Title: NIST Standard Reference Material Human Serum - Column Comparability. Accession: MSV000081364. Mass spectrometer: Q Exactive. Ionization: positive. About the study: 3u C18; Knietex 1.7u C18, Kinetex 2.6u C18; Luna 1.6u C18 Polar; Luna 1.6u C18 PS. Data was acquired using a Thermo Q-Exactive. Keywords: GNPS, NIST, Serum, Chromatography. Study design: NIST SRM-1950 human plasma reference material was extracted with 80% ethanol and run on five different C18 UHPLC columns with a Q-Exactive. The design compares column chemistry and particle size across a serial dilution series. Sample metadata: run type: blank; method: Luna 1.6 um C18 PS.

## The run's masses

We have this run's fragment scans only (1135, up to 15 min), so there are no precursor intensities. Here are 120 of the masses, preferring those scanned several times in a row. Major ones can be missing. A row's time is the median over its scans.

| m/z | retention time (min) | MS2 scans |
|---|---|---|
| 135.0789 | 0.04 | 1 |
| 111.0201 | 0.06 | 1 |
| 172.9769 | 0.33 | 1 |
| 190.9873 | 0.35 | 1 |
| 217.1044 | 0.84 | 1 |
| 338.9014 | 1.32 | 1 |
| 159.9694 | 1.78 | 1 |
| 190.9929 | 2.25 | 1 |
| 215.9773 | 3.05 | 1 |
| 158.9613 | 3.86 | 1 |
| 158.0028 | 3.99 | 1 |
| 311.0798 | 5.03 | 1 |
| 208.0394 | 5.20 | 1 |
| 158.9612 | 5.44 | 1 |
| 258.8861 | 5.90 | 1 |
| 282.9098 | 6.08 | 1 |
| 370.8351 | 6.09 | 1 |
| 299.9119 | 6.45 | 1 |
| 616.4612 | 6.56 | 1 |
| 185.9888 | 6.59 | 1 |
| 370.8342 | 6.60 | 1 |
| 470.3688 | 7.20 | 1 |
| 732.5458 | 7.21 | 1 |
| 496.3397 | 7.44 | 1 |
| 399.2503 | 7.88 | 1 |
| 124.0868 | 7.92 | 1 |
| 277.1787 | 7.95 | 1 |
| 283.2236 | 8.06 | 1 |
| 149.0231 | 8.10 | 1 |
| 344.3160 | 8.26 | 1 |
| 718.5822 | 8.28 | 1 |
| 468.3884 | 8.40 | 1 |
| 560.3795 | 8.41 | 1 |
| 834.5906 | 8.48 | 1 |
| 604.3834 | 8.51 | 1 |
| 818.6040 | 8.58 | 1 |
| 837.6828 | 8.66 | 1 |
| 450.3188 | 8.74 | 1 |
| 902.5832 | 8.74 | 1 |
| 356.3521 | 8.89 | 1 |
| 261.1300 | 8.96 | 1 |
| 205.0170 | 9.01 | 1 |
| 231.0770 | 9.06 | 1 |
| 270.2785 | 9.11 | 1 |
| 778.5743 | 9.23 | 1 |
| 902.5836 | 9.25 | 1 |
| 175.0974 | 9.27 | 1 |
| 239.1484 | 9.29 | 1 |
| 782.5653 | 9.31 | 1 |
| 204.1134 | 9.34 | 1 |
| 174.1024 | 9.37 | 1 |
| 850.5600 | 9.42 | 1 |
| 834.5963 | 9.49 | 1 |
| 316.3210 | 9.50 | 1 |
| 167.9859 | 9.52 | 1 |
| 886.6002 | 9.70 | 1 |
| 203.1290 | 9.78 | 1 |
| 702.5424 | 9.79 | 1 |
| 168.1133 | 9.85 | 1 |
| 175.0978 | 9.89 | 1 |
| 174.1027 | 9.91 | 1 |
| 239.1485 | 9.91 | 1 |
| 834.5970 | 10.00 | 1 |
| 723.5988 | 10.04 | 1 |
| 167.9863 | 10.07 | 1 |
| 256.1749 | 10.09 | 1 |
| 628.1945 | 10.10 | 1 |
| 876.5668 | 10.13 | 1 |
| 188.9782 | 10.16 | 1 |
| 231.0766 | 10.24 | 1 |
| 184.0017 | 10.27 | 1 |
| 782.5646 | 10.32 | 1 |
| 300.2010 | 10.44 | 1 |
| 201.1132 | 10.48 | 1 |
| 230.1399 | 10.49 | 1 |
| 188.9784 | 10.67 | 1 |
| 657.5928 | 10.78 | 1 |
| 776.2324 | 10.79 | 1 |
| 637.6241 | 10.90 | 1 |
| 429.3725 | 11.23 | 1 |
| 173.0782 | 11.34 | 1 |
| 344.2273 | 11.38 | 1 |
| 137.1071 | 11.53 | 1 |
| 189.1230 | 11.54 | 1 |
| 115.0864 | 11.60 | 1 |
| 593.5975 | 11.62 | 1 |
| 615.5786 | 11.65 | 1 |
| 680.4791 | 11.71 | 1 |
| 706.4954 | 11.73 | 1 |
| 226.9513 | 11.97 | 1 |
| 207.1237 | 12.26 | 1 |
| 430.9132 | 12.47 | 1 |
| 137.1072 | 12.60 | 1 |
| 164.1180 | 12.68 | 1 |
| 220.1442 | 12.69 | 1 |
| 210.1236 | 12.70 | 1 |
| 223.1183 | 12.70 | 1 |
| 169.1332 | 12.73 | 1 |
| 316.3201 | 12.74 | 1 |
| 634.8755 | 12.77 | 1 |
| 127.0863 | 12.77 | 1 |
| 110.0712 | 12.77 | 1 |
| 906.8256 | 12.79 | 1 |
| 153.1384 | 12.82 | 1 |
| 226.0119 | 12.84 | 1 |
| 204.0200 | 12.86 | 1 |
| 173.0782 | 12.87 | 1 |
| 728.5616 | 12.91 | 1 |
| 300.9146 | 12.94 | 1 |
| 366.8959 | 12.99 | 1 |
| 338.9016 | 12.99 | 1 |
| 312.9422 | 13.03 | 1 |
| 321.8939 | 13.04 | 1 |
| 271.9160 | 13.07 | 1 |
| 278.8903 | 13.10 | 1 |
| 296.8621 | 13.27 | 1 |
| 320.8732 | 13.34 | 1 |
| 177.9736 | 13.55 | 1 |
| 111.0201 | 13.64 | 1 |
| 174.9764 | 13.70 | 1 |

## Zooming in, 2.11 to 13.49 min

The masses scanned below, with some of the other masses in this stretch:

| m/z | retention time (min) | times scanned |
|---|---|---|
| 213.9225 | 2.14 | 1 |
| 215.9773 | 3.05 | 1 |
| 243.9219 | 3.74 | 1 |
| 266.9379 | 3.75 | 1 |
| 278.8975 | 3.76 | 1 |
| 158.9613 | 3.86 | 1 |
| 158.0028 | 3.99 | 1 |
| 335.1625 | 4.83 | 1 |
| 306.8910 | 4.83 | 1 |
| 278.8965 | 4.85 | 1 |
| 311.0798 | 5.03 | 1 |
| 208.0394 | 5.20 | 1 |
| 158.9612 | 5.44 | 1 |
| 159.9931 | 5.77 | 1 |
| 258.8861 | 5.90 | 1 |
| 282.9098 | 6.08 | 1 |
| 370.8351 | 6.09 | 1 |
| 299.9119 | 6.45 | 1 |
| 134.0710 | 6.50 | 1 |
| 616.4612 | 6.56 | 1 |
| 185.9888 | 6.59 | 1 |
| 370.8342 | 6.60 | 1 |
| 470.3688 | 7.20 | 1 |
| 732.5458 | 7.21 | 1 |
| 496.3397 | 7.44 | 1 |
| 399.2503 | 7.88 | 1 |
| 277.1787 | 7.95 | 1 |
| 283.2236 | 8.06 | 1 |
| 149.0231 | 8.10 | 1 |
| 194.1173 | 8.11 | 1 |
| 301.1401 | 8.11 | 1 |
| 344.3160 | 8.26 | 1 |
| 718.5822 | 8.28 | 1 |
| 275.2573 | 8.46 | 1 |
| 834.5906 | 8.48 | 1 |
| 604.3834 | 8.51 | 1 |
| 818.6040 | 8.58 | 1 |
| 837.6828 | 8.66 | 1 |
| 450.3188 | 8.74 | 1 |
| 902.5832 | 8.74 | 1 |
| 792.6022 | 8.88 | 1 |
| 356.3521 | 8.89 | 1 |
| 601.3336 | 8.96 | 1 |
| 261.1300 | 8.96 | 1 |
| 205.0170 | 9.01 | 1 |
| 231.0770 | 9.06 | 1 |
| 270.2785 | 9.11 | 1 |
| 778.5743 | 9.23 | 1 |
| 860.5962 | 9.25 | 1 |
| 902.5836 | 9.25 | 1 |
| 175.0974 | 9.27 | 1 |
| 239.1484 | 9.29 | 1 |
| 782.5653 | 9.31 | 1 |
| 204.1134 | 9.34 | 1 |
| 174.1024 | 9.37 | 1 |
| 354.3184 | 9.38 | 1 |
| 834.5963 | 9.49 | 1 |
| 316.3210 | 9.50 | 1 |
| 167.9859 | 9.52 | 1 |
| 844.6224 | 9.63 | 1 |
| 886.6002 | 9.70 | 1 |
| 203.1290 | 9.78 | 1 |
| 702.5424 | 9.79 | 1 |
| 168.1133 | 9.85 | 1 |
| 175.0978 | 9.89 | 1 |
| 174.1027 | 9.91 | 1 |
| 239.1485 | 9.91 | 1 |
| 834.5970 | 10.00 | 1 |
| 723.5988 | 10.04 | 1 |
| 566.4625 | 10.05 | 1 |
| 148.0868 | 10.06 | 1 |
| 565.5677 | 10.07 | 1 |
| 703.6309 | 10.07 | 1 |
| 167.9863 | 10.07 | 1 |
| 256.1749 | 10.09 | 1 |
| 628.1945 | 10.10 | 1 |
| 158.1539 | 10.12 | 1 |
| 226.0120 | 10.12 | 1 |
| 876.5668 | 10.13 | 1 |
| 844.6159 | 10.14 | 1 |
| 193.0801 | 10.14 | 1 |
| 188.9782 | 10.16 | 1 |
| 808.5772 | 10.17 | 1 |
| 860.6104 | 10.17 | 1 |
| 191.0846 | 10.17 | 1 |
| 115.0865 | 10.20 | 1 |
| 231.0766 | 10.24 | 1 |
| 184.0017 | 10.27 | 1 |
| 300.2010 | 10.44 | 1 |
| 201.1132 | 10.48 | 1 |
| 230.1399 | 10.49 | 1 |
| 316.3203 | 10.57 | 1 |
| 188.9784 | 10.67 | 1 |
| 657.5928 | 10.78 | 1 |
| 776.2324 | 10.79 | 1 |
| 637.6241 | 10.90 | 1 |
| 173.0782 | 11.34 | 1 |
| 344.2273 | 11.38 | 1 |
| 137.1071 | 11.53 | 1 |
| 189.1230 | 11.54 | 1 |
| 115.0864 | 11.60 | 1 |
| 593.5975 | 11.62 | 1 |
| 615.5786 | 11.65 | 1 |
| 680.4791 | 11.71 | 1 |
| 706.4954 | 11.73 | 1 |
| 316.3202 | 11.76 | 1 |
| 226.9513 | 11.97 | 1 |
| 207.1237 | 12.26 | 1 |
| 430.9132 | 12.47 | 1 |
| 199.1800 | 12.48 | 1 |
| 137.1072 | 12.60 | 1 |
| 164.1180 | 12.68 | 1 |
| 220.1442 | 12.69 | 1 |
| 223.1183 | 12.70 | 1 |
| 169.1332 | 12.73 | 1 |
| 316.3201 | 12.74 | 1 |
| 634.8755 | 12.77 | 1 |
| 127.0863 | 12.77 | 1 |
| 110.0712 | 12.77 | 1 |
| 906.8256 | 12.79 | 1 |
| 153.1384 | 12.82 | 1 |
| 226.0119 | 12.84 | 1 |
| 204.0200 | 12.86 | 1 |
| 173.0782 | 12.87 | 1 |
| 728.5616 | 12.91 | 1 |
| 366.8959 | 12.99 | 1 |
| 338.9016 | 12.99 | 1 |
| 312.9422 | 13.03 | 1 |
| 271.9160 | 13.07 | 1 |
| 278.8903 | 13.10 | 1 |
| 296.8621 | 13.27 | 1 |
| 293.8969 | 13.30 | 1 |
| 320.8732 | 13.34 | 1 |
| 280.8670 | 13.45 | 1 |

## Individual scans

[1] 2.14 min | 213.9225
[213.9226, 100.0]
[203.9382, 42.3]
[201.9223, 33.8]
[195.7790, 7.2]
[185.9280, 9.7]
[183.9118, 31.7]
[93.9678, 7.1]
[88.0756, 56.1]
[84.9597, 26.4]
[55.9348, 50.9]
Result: Likely inorganic or metal-containing ion.

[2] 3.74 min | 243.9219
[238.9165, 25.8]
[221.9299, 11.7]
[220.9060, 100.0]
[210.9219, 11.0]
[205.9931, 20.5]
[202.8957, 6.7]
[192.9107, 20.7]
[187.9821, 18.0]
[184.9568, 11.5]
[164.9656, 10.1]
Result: Likely inorganic or metal-containing ion.

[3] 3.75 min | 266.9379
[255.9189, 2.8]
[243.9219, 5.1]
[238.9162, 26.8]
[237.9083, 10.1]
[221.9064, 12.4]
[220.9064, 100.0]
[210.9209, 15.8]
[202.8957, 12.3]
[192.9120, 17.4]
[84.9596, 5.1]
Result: Likely inorganic or metal-containing ion.

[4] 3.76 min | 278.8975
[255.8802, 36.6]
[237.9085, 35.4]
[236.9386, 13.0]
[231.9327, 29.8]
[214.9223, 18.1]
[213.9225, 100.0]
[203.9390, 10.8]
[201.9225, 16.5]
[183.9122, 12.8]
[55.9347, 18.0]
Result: Likely inorganic or metal-containing ion.

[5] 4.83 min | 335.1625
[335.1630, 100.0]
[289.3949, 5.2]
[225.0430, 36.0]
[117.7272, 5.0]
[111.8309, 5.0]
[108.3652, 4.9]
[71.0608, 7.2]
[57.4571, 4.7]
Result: Likely siloxane background ion.

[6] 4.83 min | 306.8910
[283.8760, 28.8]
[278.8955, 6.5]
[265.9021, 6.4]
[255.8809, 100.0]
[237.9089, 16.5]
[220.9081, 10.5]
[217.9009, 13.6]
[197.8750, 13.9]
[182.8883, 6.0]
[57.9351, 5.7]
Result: Likely inorganic or metal-containing ion.

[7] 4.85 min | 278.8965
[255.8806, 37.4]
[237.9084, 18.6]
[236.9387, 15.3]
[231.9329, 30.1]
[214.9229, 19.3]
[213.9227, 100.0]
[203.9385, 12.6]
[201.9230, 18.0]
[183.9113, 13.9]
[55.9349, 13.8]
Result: Likely inorganic or metal-containing ion.

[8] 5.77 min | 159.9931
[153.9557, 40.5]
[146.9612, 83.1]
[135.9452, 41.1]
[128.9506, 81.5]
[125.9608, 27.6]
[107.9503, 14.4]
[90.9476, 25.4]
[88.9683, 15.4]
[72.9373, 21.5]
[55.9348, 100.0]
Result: Likely inorganic or metal-containing ion.

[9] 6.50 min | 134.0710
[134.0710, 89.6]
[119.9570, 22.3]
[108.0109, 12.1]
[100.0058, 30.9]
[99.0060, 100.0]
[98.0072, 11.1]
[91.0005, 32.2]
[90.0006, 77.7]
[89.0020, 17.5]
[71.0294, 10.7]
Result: The ion is C7H8N3+. A better scan would help confirm this. Much of the strong signal is not assigned to this ion.

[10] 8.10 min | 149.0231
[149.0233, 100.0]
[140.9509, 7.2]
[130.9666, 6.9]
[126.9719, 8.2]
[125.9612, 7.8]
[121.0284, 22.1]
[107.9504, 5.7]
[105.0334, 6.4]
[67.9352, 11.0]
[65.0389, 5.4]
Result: The ion is C8H5O3+.

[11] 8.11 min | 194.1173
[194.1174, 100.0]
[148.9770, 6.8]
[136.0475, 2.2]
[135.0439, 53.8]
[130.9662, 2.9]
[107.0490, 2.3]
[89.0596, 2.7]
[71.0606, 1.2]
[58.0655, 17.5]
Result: C11H16NO2+; most likely C11H16NO2 as [M]+. No structure assigned.
Chance of each structure for C11H16NO2 [M]+:
(4-carboxyphenyl)methyl-trimethylazanium, C[N+](C)(C)Cc1ccc(C(=O)O)cc1 55%
(3-carboxyphenyl)methyl-trimethylazanium, C[N+](C)(C)Cc1cccc(C(=O)O)c1 6%
none of these 39%
Peaks:
58.0655 = C3H8N+ (loss of C8H8O2)
107.0490 = C7H7O+ (loss of C4H9NO)
135.0439 = C8H7O2+ (loss of C3H9N)
194.1174 = C11H16NO2+ precursor

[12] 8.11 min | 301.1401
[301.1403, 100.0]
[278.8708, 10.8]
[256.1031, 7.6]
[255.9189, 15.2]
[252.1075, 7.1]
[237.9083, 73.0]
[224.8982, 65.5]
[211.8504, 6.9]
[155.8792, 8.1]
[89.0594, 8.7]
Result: The ion is C16H22NaO4+. This ion alone may not settle the call. Much of the strong signal is not assigned to this ion.

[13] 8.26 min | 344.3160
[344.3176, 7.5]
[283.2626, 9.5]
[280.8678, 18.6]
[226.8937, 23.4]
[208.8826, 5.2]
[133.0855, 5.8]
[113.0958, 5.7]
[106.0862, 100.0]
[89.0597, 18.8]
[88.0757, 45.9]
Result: C20H42NO3+; most likely C20H41NO3 as [M+H]+. No structure assigned.
Chance of each structure for C20H41NO3 [M+H]+:
N,N-bis(2-hydroxyethyl)hexadecanamide, CCCCCCCCCCCCCCCC(=O)N(CCO)CCO 24%
none of these 76%
Peaks:
88.0757 = C4H10NO+
106.0862 = C4H12NO2+
113.0958 = C7H13O+
283.2626 = C18H35O2+ (loss of C2H7NO)
344.3176 = C20H42NO3+ precursor

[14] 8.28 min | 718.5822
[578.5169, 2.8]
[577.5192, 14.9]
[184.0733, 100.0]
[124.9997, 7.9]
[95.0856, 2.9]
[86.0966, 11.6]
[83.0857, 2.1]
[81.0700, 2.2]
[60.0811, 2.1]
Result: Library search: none. Candidate ion formulas, none certain: C39H81N3O6P+, score 0.09.

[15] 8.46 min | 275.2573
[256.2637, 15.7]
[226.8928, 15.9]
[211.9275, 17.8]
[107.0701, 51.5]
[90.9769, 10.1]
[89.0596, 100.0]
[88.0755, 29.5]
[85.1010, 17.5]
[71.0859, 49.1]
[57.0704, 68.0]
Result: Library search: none. No confident formula.

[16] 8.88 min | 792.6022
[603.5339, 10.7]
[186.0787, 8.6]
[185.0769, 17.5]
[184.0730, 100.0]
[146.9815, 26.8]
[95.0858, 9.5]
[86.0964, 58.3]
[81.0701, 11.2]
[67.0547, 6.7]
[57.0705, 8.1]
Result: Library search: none. No confident formula.

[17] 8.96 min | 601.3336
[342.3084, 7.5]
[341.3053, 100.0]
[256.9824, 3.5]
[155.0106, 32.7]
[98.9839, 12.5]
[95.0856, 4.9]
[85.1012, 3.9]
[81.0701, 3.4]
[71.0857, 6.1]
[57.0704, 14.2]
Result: Probably LPI 18:0, C27H53O12P, as [M+H]+.
Peaks:
57.0704 = C4H9+
71.0857 = C5H11+
95.0856 = C7H11+
98.9839 = H4O4P+
155.0106 = C3H8O5P+
341.3053 = C21H41O3+

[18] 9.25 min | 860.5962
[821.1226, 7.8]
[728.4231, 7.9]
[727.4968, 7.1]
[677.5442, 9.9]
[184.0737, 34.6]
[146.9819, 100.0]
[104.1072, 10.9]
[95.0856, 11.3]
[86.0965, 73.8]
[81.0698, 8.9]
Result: Tentative composition C46H87NO11P+.
Peaks:
81.0698 = C6H9+
86.0965 = C5H12N+
95.0856 = C7H11+
104.1072 = C5H14NO+
184.0737 = C5H15NO4P+

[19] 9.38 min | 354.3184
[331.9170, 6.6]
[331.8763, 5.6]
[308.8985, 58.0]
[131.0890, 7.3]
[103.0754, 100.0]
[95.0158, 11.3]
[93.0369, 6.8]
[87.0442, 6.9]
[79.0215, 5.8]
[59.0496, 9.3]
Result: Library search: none. No confident formula.

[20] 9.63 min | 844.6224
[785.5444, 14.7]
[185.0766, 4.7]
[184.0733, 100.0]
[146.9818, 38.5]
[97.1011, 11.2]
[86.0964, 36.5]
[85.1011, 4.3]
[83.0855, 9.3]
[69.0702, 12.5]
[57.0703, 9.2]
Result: Tentative composition C48H88NNaO7P+. This ion alone may not settle the call.
Peaks:
57.0703 = C4H9+
69.0702 = C5H9+
83.0855 = C6H11+
85.1011 = C6H13+
86.0964 = C5H12N+
97.1011 = C7H13+
146.9818 = C2H5NaO4P+
785.5444 = C45H79NaO7P+ (loss of C3H9N)

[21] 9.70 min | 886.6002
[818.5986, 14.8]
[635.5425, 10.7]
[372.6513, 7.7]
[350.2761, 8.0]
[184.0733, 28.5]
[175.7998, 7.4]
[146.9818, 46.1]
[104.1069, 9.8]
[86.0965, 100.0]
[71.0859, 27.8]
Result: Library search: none. No confident formula.

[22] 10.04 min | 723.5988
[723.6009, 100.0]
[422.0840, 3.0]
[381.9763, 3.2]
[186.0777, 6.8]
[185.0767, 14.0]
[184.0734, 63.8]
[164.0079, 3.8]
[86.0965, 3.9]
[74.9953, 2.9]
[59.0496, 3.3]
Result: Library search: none. No confident formula.

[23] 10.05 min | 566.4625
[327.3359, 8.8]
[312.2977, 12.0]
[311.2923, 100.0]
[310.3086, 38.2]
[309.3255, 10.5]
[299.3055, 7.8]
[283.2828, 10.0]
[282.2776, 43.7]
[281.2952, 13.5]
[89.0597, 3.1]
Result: Tentative composition C30H64NO8+.
Peaks:
282.2776 = C18H36NO+
310.3086 = C20H40NO+
311.2923 = C20H39O2+

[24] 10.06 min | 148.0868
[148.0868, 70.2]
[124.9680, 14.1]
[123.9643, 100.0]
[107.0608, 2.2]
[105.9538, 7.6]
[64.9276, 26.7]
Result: Tentative composition C8H10N3+. This spectrum alone may not be enough to confirm it. Much of the strong signal is not assigned to this ion.

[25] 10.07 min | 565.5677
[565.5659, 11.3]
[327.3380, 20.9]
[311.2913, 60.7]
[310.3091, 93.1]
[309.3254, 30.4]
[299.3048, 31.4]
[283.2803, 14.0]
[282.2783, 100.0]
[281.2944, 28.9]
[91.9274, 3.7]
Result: Likely N-[2-(hexadecanoylamino)ethyl]octadecanamide, CCCCCCCCCCCCCCCCCC(=O)NCCNC(=O)CCCCCCCCCCCCCCC or a close isomer (C36H72N2O2, [M+H]+). Class: Fatty Acyls.
Peaks:
281.2944 = C18H37N2+
282.2783 = C18H36NO+
299.3048 = C18H39N2O+
309.3254 = C20H41N2+
310.3091 = C20H40NO+
327.3380 = C20H43N2O+
565.5659 = C36H73N2O2+ precursor

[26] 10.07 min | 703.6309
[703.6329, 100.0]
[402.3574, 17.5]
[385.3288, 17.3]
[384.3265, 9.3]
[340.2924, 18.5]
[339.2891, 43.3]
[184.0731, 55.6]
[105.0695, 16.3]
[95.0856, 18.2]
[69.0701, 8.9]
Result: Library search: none. No confident formula.

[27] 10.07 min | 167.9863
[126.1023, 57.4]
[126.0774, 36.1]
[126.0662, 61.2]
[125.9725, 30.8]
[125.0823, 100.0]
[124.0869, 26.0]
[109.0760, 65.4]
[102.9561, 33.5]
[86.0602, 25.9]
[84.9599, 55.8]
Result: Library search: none. No confident formula.

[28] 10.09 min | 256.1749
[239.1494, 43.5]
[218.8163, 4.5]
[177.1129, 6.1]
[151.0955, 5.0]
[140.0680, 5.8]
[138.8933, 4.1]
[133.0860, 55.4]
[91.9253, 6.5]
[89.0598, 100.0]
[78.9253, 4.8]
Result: Likely pentaethylene glycol, OCCOCCOCCOCCOCCO or a close isomer (C10H22O6, [M+NH4]+). Class: Organooxygen compounds.
Chance of each structure for C10H22O6 [M+NH4]+:
pentaethylene glycol, OCCOCCOCCOCCOCCO 45%
none of these 55%
Peaks:
89.0598 = C4H9O2+
133.0860 = C6H13O3+
151.0955 = C6H15O4+ (loss of C4H11NO2)
177.1129 = C8H17O4+
239.1494 = C10H23O6+ (loss of NH3)

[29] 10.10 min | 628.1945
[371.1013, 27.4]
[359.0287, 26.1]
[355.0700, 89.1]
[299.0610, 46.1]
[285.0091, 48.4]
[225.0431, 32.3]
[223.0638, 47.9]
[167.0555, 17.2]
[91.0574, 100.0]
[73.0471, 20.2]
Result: Likely siloxane background ion.

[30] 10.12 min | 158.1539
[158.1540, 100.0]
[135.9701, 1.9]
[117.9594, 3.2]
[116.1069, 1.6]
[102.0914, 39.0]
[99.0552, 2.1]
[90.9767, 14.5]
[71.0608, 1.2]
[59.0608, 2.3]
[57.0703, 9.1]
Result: C9H20NO+; most likely C9H19NO as [M+H]+. No structure assigned. A better scan would help confirm this.
Chance of each structure for C9H19NO [M+H]+:
3-methyl-N-(2-methylpropyl)butanamide, CC(C)CNC(=O)CC(C)C 4%
N,N-dibutylformamide, CCCCN(C=O)CCCC 4%
N-(2-methylpropyl)pentanamide, CCCCC(=O)NCC(C)C 4%
none of these 88%
Peaks:
57.0703 = C4H9+ (loss of C5H11NO)
102.0914 = C5H12NO+ (loss of C4H8)
116.1069 = C6H14NO+ (loss of C3H6)
158.1540 = C9H20NO+ precursor

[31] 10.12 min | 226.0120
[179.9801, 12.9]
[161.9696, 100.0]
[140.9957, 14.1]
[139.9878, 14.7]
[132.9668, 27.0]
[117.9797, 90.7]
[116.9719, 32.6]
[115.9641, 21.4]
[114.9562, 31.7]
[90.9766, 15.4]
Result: Likely inorganic or metal-containing ion.

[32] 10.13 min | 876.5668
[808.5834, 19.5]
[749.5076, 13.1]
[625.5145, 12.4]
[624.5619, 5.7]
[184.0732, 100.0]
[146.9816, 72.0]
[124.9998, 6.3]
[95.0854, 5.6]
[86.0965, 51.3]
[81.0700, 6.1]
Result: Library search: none. No confident formula.

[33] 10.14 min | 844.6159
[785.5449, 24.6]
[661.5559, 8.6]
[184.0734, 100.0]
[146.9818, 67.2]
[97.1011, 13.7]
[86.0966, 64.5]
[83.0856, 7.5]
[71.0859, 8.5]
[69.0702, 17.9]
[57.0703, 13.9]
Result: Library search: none. No confident formula. Losses from the precursor: C3H9N to 785.5449.

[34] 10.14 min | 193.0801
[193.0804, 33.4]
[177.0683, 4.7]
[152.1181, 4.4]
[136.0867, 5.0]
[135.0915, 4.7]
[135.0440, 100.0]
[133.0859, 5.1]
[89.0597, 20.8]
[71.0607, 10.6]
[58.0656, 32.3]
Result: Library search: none. No confident formula.

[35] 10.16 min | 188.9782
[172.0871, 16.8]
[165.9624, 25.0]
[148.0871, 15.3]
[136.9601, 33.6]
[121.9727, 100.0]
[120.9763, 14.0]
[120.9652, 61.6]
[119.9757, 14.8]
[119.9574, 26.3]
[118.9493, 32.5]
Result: Likely inorganic or metal-containing ion.

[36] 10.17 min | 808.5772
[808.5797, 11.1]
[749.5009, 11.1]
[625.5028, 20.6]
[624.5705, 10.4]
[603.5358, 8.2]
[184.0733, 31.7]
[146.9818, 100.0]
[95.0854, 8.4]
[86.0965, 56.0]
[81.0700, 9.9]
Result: C44H84NNaO8P+; most likely C44H84NO8P as [M+Na]+. No structure assigned.
Peaks:
81.0700 = C6H9+
86.0965 = C5H12N+
95.0854 = C7H11+
146.9818 = C2H5NaO4P+
603.5358 = C39H71O4+
808.5797 = C44H84NNaO8P+ precursor

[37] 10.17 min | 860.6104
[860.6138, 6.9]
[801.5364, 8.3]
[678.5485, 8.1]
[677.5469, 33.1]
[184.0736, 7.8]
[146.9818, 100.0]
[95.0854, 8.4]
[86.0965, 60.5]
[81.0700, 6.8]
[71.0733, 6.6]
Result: Tentative composition C48H88NNaO8P+.
Peaks:
81.0700 = C6H9+
86.0965 = C5H12N+
95.0854 = C7H11+
146.9818 = C2H5NaO4P+
801.5364 = C45H79NaO8P+ (loss of C3H9N)
860.6138 = C48H88NNaO8P+ precursor

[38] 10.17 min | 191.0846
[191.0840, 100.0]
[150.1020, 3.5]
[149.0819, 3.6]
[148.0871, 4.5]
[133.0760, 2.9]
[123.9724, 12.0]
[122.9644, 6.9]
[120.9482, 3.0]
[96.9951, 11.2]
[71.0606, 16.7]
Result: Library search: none. No confident formula.

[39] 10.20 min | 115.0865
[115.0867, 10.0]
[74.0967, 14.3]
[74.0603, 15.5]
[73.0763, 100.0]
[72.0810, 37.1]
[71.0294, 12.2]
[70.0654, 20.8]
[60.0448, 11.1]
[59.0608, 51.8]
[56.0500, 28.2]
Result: C5H11N2O+; most likely C5H10N2O as [M+H]+. No structure assigned.
Chance of each structure for C5H10N2O [M+H]+:
N-(1-aminopropylidene)acetamide, CCC(N)=NC(C)=O 12%
N-ethanimidoyl-N-methylacetamide, CC(=N)N(C)C(C)=O 5%
none of these 83%
Peaks:
56.0500 = C3H6N+ (loss of C2H5NO)
59.0608 = C2H7N2+ (loss of C3H4O)
60.0448 = C2H6NO+ (loss of C3H5N)
70.0654 = C4H8N+ (loss of CH3NO)
72.0810 = C4H10N+ (loss of HNCO)
73.0763 = C3H9N2+ (loss of C2H2O)
74.0603 = C3H8NO+ (loss of C2H3N)
115.0867 = C5H11N2O+ precursor

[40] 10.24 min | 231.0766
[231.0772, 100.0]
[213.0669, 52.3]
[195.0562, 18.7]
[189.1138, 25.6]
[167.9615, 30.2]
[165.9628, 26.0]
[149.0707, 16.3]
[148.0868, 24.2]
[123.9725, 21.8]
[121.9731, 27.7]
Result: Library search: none. No confident formula. Losses from the precursor: H2O to 213.0669, 2 H2O to 195.0562.

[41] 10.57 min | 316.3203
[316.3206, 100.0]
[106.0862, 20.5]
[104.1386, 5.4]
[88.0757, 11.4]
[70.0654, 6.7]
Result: C19H42NO2+; most likely C19H41NO2 as [M+H]+. No structure assigned.
Chance of each structure:
2-[2-hydroxyethyl(pentadecyl)amino]ethanol, CCCCCCCCCCCCCCCN(CCO)CCO as [M+H]+ 39%
FA 19:0, CCCCCCCCCCCCCCCCCCC(=O)O as [M+NH4]+ 16%
Methyl stearate, CCCCCCCCCCCCCCCCCC(=O)OC as [M+NH4]+ 13%
none of these 32%
Peaks:
70.0654 = C4H8N+
88.0757 = C4H10NO+
106.0862 = C4H12NO2+
316.3206 = C19H42NO2+ precursor

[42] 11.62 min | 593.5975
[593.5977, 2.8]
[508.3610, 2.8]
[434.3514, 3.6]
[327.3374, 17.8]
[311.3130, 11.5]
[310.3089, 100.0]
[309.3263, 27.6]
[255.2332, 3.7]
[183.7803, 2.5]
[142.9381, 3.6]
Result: [M+H]+ of C38H76N2O2; a weak lead is CCCCCCCCCCCCCCCCCC(=O)NCCNC(=O)CCCCCCCCCCCCCCCCC or something close to it. Class: Fatty Acyls.
Chance of each structure for C38H76N2O2 [M+H]+:
CCCCCCCCCCCCCCCCCC(=O)NCCNC(=O)CCCCCCCCCCCCCCCCC 44%
none of these 56%
Peaks:
309.3263 = C20H41N2+
310.3089 = C20H40NO+
327.3374 = C20H43N2O+
593.5977 = C38H77N2O2+ precursor

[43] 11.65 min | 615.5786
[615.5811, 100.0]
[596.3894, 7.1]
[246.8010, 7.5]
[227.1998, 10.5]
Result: Elutes with scan 42, and together they fit one molecule, C38H76N2O2, as [M+H]+ there and [M+Na]+ here. That would make the ion C38H76N2NaO2+.

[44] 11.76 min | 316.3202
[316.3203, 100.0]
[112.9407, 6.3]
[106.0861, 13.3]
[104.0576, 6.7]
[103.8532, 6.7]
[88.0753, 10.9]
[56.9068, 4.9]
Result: Tentative composition C19H42NO2+.

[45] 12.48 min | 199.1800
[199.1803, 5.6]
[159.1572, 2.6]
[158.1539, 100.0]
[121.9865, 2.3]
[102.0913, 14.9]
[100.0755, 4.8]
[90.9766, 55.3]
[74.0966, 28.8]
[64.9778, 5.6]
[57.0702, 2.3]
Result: Tentative composition C11H23N2O+.
Peaks:
74.0966 = C4H12N+ (loss of C7H11NO)
100.0755 = C5H10NO+ (loss of C6H13N)
102.0913 = C5H12NO+ (loss of C6H11N)
158.1539 = C9H20NO+ (loss of C2H3N)
199.1803 = C11H23N2O+ precursor

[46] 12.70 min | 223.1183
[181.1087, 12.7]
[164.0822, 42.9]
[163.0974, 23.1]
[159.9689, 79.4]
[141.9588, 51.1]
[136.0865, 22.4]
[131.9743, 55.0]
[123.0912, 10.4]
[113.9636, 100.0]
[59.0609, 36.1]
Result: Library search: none. No confident formula. Losses from the precursor: C2H2O to 181.1087, C2H4O2 to 163.0974.

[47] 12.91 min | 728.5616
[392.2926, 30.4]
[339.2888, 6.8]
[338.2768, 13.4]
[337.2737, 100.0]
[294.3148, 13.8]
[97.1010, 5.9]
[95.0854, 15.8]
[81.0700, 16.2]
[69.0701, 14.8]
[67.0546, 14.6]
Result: The ion is C41H79NO7P+. Class: Glycerophospholipids. A better scan would help confirm this.
Peaks:
67.0546 = C5H7+
69.0701 = C5H9+
81.0700 = C6H9+
95.0854 = C7H11+
97.1010 = C7H13+
294.3148 = C20H40N+
337.2737 = C21H37O3+
339.2888 = C21H39O3+

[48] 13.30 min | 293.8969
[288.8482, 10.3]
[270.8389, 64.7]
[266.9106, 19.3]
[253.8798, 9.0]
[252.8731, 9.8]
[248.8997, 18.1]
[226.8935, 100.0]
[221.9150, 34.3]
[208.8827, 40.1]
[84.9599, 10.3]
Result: Likely inorganic or metal-containing ion.

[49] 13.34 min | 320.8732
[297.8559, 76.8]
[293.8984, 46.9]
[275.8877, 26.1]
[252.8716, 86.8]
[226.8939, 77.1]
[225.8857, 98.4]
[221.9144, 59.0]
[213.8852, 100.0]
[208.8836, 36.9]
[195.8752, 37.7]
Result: Likely inorganic or metal-containing ion.

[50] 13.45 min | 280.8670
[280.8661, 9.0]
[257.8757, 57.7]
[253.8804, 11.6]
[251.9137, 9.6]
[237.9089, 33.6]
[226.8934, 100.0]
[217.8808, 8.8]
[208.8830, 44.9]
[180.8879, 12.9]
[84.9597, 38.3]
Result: Likely inorganic or metal-containing ion.

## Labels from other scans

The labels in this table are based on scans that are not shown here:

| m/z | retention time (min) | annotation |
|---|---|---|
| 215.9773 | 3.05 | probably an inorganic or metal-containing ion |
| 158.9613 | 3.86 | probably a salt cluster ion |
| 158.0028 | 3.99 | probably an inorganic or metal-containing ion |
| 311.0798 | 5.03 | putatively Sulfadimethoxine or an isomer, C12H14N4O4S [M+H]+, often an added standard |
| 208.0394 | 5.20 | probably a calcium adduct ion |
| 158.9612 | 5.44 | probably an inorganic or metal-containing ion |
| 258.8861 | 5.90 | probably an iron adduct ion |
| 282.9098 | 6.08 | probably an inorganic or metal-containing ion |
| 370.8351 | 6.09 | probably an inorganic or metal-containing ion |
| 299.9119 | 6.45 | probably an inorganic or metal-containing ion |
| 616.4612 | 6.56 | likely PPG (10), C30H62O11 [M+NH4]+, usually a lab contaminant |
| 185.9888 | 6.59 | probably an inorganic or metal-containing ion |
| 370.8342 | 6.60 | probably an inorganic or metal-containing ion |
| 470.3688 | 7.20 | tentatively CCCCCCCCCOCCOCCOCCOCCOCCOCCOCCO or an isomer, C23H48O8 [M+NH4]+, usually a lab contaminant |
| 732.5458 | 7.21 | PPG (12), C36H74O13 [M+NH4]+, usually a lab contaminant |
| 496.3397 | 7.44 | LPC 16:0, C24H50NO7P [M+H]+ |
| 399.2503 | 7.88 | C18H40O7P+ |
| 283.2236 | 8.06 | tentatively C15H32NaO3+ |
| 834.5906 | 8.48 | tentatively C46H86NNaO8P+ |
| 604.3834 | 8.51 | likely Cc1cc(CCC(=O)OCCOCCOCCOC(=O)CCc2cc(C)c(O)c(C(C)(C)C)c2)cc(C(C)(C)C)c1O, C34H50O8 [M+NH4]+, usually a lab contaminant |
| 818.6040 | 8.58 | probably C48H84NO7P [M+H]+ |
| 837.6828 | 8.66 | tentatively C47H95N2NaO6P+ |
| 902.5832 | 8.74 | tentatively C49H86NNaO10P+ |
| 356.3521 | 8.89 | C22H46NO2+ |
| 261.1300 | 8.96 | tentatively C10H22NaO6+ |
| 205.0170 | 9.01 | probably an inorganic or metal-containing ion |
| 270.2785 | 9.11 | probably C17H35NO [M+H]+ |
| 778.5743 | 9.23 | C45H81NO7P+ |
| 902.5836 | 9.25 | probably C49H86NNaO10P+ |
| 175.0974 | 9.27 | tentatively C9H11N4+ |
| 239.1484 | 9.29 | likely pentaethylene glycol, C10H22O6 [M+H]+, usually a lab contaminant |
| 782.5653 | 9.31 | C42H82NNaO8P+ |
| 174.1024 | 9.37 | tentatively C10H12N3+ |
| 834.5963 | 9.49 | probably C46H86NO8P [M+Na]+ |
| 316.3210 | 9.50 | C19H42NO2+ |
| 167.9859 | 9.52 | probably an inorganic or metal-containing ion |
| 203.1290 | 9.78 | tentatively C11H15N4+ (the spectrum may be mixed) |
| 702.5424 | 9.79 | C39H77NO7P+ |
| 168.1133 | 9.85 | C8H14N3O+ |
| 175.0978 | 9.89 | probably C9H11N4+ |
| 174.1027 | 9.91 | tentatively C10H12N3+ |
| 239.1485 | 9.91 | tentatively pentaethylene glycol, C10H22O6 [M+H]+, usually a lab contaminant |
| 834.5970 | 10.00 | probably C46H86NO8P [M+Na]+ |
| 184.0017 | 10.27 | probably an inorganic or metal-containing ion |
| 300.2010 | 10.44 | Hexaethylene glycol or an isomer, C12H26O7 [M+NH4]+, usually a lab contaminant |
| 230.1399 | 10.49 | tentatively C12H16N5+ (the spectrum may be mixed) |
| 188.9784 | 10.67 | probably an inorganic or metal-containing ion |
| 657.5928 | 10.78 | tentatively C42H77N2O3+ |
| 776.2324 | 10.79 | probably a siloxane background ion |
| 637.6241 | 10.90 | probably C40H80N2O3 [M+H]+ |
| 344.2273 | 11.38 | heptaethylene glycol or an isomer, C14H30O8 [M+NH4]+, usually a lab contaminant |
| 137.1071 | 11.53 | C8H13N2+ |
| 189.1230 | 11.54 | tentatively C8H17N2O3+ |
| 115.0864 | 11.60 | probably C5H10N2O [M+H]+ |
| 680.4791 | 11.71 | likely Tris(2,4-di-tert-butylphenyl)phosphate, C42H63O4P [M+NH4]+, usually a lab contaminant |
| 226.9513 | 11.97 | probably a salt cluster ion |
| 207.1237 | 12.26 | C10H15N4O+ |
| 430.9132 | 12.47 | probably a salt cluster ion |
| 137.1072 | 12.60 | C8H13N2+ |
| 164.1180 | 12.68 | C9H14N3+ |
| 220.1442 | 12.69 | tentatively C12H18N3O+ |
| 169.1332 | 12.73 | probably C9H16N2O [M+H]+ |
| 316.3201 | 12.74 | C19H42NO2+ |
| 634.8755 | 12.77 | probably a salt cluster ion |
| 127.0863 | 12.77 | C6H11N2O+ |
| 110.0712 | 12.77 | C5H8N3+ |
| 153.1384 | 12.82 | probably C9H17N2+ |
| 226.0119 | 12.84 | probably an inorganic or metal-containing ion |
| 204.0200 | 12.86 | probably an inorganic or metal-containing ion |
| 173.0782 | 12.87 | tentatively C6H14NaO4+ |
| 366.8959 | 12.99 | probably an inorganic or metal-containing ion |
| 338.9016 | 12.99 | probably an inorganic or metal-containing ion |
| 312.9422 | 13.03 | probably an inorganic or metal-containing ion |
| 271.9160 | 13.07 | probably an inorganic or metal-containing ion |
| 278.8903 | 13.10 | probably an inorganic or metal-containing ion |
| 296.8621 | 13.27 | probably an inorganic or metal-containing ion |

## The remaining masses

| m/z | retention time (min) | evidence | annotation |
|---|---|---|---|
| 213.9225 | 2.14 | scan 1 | probably an inorganic or metal-containing ion |
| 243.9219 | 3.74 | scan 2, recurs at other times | probably an inorganic or metal-containing ion (perhaps background, or a peak's tail) |
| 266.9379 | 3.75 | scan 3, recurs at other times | probably an inorganic or metal-containing ion (perhaps background, or a peak's tail) |
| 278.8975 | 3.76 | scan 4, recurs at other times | probably an inorganic or metal-containing ion (perhaps background, or a peak's tail) |
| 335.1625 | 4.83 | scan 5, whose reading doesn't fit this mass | not assigned |
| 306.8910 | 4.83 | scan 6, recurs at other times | probably an inorganic or metal-containing ion (perhaps background, or a peak's tail) |
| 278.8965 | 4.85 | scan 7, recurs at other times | probably an inorganic or metal-containing ion (perhaps background, or a peak's tail) |
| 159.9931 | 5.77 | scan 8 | probably an inorganic or metal-containing ion |
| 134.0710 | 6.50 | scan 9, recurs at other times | probably C7H8N3+ (the spectrum may be mixed) (perhaps background, or a peak's tail) |
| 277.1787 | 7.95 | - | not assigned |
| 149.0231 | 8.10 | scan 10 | probably C8H5O3+ |
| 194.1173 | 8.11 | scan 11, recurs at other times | probably C11H16NO2 [M]+ (perhaps background, or a peak's tail) |
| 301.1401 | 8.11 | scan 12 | probably C16H22NaO4+ (the spectrum may be mixed) |
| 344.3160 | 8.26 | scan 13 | probably C20H41NO3 [M+H]+ |
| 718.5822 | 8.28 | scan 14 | not assigned |
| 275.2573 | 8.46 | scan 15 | not assigned |
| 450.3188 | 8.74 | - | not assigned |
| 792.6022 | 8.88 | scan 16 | not assigned |
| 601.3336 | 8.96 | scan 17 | likely LPI 18:0, C27H53O12P [M+H]+ |
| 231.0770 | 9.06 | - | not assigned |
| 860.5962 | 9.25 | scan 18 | tentatively C46H87NO11P+ |
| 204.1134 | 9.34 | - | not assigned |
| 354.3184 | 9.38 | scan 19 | not assigned |
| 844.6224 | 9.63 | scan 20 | tentatively C48H88NNaO7P+ |
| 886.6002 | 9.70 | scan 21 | not assigned |
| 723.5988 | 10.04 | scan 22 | not assigned |
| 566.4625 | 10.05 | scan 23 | tentatively C30H64NO8+ |
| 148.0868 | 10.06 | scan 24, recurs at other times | tentatively C8H10N3+ (the spectrum may be mixed) (perhaps background, or a peak's tail) |
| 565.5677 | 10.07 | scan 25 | likely N-[2-(hexadecanoylamino)ethyl]octadecanamide or an isomer, C36H72N2O2 [M+H]+, usually a lab contaminant |
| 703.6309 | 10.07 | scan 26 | not assigned |
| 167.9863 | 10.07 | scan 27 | not assigned |
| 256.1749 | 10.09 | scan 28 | likely pentaethylene glycol or an isomer, C10H22O6 [M+NH4]+, usually a lab contaminant |
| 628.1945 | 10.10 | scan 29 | probably a siloxane background ion |
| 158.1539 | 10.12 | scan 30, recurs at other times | probably C9H19NO [M+H]+ (perhaps background, or a peak's tail) |
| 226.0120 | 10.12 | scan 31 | probably an inorganic or metal-containing ion |
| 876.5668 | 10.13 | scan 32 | not assigned |
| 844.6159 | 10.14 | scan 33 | not assigned |
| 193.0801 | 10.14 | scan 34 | not assigned |
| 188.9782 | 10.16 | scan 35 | probably an inorganic or metal-containing ion |
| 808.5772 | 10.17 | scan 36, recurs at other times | probably C44H84NO8P [M+Na]+ (perhaps background, or a peak's tail) |
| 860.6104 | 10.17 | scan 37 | tentatively C48H88NNaO8P+ |
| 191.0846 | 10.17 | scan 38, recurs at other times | not assigned (perhaps background, or a peak's tail) |
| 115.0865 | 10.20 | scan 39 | probably C5H10N2O [M+H]+ |
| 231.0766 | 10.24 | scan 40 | not assigned |
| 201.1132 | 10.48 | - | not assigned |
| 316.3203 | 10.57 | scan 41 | probably C19H41NO2 [M+H]+ |
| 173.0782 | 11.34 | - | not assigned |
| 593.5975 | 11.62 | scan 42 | tentatively CCCCCCCCCCCCCCCCCC(=O)NCCNC(=O)CCCCCCCCCCCCCCCCC or an isomer, C38H76N2O2 [M+H]+, usually a lab contaminant |
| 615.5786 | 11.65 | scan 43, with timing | probably [M+Na]+ of the molecule that gives 593.5975 (C38H76N2O2), usually a lab contaminant |
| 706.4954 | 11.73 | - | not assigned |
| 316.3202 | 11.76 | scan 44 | tentatively C19H42NO2+ |
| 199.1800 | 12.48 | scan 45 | tentatively C11H23N2O+ |
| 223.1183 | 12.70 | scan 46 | not assigned |
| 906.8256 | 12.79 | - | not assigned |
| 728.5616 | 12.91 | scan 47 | probably C41H79NO7P+ |
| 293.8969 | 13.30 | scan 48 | probably an inorganic or metal-containing ion |
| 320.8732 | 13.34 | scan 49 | probably an inorganic or metal-containing ion |
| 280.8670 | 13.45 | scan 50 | probably an inorganic or metal-containing ion |

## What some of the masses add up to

- At 11.62 min, 2 masses probably come from one molecule, tentatively CCCCCCCCCCCCCCCCCC(=O)NCCNC(=O)CCCCCCCCCCCCCCCCC or an isomer (C38H76N2O2), usually a lab contaminant: 593.5975 [M+H]+ and 615.5786 [M+Na]+.